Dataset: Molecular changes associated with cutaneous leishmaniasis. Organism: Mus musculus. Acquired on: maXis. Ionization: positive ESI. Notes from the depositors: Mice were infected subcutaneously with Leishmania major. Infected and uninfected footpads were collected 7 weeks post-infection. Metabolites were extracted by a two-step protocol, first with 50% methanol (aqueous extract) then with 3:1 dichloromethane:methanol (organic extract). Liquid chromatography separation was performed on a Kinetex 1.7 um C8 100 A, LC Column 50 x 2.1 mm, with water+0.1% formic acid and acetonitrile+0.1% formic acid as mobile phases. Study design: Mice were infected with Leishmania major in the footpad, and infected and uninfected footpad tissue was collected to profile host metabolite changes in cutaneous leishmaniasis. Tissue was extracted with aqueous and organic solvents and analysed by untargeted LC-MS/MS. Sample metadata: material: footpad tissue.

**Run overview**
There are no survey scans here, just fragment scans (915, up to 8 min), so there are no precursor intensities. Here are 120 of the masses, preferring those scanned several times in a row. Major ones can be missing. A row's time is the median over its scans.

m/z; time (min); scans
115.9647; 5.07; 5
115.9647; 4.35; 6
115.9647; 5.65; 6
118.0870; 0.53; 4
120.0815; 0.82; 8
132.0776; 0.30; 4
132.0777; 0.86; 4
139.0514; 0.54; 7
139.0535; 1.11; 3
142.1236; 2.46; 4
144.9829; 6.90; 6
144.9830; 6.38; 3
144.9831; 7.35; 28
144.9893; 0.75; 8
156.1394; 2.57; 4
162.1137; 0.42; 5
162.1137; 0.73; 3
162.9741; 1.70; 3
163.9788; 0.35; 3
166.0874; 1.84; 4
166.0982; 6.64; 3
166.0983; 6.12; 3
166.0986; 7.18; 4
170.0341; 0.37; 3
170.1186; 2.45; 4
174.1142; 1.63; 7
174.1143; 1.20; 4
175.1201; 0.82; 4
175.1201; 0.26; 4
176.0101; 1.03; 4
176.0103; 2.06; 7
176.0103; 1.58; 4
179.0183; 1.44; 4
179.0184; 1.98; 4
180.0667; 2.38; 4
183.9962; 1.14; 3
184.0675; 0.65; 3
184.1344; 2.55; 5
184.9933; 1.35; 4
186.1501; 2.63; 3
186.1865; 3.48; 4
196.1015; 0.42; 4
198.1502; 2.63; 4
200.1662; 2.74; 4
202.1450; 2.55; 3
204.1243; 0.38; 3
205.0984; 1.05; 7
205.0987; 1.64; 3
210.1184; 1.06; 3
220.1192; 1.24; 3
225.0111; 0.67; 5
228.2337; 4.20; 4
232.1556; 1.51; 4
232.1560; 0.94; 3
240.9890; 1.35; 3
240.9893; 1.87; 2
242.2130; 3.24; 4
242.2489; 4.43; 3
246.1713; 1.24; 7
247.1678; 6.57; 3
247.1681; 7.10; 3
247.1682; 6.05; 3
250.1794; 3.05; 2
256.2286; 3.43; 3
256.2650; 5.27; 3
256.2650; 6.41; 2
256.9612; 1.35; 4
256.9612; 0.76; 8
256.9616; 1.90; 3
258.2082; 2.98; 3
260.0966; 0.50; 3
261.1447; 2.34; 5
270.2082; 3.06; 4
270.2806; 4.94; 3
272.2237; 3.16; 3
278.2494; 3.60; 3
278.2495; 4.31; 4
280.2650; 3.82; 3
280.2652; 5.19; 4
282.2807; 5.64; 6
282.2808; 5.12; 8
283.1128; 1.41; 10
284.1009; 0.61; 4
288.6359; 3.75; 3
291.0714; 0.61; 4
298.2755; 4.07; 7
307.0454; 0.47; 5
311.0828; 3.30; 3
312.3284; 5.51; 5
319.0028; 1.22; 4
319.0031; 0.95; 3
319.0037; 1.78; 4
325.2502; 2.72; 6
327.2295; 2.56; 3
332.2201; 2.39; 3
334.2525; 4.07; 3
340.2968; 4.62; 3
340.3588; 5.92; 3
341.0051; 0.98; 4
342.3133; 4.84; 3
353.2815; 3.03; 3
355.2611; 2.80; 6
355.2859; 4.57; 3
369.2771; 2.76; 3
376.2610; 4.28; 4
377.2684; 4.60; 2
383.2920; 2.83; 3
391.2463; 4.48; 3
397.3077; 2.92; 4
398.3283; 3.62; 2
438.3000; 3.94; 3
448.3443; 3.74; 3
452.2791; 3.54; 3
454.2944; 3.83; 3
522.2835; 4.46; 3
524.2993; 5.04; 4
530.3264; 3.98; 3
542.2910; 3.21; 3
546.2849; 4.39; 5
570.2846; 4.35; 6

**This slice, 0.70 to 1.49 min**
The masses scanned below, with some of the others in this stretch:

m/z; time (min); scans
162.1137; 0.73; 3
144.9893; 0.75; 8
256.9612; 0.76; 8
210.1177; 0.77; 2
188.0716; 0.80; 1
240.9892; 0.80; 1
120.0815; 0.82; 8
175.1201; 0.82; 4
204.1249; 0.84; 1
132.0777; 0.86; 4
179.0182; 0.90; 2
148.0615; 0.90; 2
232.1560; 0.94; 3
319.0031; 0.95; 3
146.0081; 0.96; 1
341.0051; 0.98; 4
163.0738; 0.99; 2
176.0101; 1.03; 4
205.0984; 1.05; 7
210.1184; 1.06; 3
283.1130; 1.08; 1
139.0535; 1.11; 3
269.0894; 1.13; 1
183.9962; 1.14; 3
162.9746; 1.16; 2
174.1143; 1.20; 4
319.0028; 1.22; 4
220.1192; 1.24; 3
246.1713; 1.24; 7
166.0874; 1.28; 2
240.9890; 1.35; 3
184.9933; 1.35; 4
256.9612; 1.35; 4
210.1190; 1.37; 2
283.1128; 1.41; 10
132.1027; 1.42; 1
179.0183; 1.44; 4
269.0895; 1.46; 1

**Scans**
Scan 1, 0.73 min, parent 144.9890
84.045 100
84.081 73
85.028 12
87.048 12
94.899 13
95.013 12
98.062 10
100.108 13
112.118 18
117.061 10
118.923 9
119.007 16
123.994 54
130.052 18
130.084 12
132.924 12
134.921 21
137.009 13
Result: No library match. No formula scored well.

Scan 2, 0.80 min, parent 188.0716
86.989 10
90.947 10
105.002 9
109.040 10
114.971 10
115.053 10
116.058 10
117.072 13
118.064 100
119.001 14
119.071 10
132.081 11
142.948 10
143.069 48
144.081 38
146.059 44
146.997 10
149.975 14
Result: The ion is C11H10NO2+.
Annotated peaks:
118.064 C8H8N+ loss of C3H2O2
132.081 C9H10N+ loss of C2O2
144.081 C10H10N+ loss of CO2
146.059 C9H8NO+ loss of C2H2O

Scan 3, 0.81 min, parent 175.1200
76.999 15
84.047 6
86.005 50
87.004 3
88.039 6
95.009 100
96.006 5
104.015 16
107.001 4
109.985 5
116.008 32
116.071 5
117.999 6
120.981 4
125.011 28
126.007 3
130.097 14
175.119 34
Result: The ion is C6H15N4O2+. Much of the strong signal is not assigned to this ion.

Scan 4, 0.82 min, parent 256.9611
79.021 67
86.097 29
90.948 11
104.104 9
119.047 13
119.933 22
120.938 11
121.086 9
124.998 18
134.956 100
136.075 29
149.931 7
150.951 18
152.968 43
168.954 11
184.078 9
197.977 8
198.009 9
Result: Reads as inorganic or metal-containing ion. A better scan would help confirm this.

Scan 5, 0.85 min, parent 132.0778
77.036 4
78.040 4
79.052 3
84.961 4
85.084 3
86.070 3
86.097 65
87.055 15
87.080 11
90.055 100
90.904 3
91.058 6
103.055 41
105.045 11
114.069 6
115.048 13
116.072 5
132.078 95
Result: [M+H]+ of C4H9N3O2, probably Creatine, CN(CC(=O)O)C(=N)N.

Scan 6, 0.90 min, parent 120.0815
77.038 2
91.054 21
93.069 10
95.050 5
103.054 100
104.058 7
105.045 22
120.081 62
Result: The ion is C8H10N+.
Annotated peaks:
91.054 C7H7+ loss of CH3N
93.069 C7H9+ loss of HCN
103.054 C8H7+ loss of NH3
120.081 C8H10N+ precursor

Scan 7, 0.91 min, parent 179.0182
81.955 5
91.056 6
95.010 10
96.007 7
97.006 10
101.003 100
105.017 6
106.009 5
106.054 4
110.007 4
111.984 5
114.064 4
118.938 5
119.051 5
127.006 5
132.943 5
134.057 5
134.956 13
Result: Tentative composition C4H12NaO2S2+. The call may need more than this one scan.
Annotated peaks:
101.003 C2H6NaOS+ loss of C2H6OS

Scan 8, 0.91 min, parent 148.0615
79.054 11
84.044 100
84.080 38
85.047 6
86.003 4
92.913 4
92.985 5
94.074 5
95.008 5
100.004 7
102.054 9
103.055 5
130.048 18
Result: C5H9NO4, seen as [M+H]+; assigned to glutamic acid, NC(CCC(=O)O)C(=O)O. A better scan would help confirm this.
Structure candidates for C5H9NO4 [M+H]+, most likely first:
glutamic acid, NC(CCC(=O)O)C(=O)O: 90%
not listed: 10%
Annotated peaks:
84.044 C4H6NO+ loss of CH2O2 + H2O
100.004 C3H2NO3+
102.054 C4H8NO2+ loss of CH2O2

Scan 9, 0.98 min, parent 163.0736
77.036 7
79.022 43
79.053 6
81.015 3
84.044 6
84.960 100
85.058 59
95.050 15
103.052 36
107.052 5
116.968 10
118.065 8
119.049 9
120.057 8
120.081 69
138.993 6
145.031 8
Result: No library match. No formula scored well. Precursor loses C2H4O2 to 103.052. Small ions: 118.065 C8H8N+, 95.050 C6H7O+.

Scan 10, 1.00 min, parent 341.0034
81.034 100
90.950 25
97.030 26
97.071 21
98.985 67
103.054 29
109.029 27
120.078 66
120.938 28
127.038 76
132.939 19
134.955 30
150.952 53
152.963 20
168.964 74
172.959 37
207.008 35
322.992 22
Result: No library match. No formula scored well. Precursor loses H2O to 322.992. Small ions: 103.054 C8H7+, 81.034 C5H5O+.

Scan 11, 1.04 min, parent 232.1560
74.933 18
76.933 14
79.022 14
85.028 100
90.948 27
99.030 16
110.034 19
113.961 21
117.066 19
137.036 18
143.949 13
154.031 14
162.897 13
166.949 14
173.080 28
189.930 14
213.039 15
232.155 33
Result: The ion is C11H22NO4+. Much of the strong signal is not assigned to this ion.

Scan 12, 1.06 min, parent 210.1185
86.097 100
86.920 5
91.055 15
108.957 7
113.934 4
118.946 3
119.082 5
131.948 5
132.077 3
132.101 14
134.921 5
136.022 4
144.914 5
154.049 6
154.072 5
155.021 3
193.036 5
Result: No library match. No formula scored well.

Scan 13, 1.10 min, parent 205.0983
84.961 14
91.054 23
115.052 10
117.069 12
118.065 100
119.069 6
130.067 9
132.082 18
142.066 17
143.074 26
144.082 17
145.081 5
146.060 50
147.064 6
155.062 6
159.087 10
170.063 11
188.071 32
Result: [M+H]+ of C11H12N2O2, probably Tryptophan, NC(Cc1c[nH]c2ccccc12)C(=O)O. Likely class: Indoles and derivatives.
Structure candidates for C11H12N2O2 [M+H]+, most likely first:
Tryptophan, NC(Cc1c[nH]c2ccccc12)C(=O)O: 81%
not listed: 19%
Annotated peaks:
91.054 C7H7+ loss of C4H6N2O2
117.069 C9H9+ loss of C2H4N2O2
118.065 C8H8N+ loss of C3H5NO2
142.066 C10H8N+ loss of CH5NO2
143.074 C10H9N+•
146.060 C9H8NO+ loss of C2H5NO
188.071 C11H10NO2+ loss of NH3

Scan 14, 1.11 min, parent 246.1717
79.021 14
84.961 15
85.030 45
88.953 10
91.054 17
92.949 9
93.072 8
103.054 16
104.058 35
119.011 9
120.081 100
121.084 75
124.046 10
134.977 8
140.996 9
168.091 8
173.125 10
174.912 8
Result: Tentative composition C12H24NO4+.

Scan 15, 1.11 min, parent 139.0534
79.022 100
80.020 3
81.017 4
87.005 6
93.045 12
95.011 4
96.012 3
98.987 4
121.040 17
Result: Tentative composition C3H11N2O2S+. A better scan would help confirm this.
Annotated peaks:
79.022 C2H7OS+ loss of CH4N2O

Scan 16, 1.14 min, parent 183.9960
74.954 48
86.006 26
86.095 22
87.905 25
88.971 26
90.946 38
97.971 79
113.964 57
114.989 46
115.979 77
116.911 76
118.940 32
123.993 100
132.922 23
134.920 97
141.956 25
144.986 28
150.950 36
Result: Reads as inorganic or metal-containing ion. A better scan would help confirm this.

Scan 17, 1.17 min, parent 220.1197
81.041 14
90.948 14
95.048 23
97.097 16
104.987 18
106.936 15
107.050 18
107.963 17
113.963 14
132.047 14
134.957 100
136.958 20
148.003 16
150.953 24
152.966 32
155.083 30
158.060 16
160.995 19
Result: Tentative composition C9H18NO5+. A better scan would help confirm this. Much of the strong signal is not assigned to this ion.

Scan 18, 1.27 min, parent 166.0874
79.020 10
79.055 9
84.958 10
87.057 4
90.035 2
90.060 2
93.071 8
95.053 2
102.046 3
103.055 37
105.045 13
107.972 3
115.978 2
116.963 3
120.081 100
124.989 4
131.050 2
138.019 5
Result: Likely formula C9H11NO2 ([M+H]+, ion C9H12NO2+). A better scan would help confirm this.
Structure candidates for C9H11NO2 [M+H]+, most likely first:
Phenylalanine, NC(Cc1ccccc1)C(=O)O: 10%
not listed: 90%
Annotated peaks:
79.055 C6H7+ loss of C3H5NO2
93.071 C7H9+ loss of C2H3NO2
103.055 C8H7+ loss of CH5NO2
120.081 C8H10N+ loss of CH2O2

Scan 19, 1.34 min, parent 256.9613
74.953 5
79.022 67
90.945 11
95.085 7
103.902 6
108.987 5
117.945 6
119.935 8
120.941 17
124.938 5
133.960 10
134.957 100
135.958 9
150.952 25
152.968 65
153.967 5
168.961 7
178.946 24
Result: Reads as inorganic or metal-containing ion.

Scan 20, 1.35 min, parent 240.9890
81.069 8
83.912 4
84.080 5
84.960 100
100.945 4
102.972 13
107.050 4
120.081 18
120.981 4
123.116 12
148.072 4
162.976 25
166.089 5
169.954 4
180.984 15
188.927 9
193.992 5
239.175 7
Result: Reads as inorganic or metal-containing ion.

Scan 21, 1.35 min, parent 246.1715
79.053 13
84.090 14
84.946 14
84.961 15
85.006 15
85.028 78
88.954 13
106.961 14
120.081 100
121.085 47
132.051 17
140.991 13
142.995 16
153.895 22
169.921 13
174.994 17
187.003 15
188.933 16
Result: Tentative composition C12H24NO4+. Much of the strong signal is not assigned to this ion.

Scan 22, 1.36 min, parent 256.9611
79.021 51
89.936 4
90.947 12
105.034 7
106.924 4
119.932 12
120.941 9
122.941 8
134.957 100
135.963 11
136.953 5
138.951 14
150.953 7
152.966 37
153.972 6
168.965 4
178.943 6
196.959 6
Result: Reads as inorganic or metal-containing ion.

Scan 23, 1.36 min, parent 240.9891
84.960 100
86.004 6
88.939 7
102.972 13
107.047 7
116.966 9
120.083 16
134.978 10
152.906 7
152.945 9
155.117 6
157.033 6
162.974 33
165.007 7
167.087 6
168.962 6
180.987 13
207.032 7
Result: Reads as inorganic or metal-containing ion. A better scan would help confirm this.

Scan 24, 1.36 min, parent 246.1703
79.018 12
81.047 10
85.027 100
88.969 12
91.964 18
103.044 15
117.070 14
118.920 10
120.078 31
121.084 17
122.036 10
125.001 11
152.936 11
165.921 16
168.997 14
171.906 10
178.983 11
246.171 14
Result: Tentative composition C12H24NO4+.
Annotated peaks:
79.018 C5H3O+
85.027 C4H5O2+ loss of C8H19NO2
117.070 C9H9+
122.036 C7H6O2+•
246.171 C12H24NO4+ precursor

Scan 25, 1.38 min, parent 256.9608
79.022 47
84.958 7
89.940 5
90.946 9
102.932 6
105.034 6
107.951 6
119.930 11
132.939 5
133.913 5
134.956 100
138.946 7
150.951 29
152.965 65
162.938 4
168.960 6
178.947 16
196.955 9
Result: Reads as inorganic or metal-containing ion.

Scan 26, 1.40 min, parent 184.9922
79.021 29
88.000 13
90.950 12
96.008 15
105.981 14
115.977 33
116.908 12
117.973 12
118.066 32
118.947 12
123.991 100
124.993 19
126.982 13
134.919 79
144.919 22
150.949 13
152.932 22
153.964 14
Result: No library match. No formula scored well.

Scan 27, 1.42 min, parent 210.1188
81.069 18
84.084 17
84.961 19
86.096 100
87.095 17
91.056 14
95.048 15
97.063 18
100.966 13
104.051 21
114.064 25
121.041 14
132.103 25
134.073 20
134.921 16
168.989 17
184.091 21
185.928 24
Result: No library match. No formula scored well. Small ions: 132.103 C6H14NO2+.

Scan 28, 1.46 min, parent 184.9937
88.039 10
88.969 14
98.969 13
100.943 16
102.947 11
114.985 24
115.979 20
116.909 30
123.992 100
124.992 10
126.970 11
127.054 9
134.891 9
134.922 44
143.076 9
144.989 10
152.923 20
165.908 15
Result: Reads as inorganic or metal-containing ion. A better scan would help confirm this.

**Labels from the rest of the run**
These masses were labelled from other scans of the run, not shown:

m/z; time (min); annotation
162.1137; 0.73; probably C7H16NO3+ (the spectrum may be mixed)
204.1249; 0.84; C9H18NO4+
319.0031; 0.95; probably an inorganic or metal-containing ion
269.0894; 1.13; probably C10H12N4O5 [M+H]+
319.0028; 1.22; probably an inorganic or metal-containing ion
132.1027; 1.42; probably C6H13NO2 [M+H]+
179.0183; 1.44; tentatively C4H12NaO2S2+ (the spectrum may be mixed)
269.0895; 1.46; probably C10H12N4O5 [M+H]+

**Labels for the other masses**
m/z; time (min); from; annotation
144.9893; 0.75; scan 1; unassigned
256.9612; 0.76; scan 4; probably an inorganic or metal-containing ion
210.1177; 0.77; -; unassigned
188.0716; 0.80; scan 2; C11H10NO2+
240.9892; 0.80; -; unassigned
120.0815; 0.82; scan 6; C8H10N+
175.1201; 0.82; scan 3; probably C6H15N4O2+ (the spectrum may be mixed)
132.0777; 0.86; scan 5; likely Creatine, C4H9N3O2 [M+H]+
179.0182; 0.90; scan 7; tentatively C4H12NaO2S2+
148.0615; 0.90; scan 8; likely glutamic acid, C5H9NO4 [M+H]+
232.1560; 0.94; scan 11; probably C11H22NO4+ (the spectrum may be mixed)
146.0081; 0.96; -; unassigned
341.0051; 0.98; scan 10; unassigned
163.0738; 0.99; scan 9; unassigned
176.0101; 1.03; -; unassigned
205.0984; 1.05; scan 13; likely Tryptophan, C11H12N2O2 [M+H]+
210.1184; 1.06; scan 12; unassigned
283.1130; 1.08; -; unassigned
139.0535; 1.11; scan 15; tentatively C3H11N2O2S+
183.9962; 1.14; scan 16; probably an inorganic or metal-containing ion
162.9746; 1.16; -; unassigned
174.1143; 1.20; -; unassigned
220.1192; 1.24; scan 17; tentatively C9H18NO5+ (the spectrum may be mixed)
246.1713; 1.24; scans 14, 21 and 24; tentatively C12H24NO4+
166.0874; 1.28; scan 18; probably C9H11NO2 [M+H]+
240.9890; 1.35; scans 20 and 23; probably an inorganic or metal-containing ion
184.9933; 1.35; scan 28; probably an inorganic or metal-containing ion
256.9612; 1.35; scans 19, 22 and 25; probably an inorganic or metal-containing ion
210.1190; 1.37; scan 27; unassigned
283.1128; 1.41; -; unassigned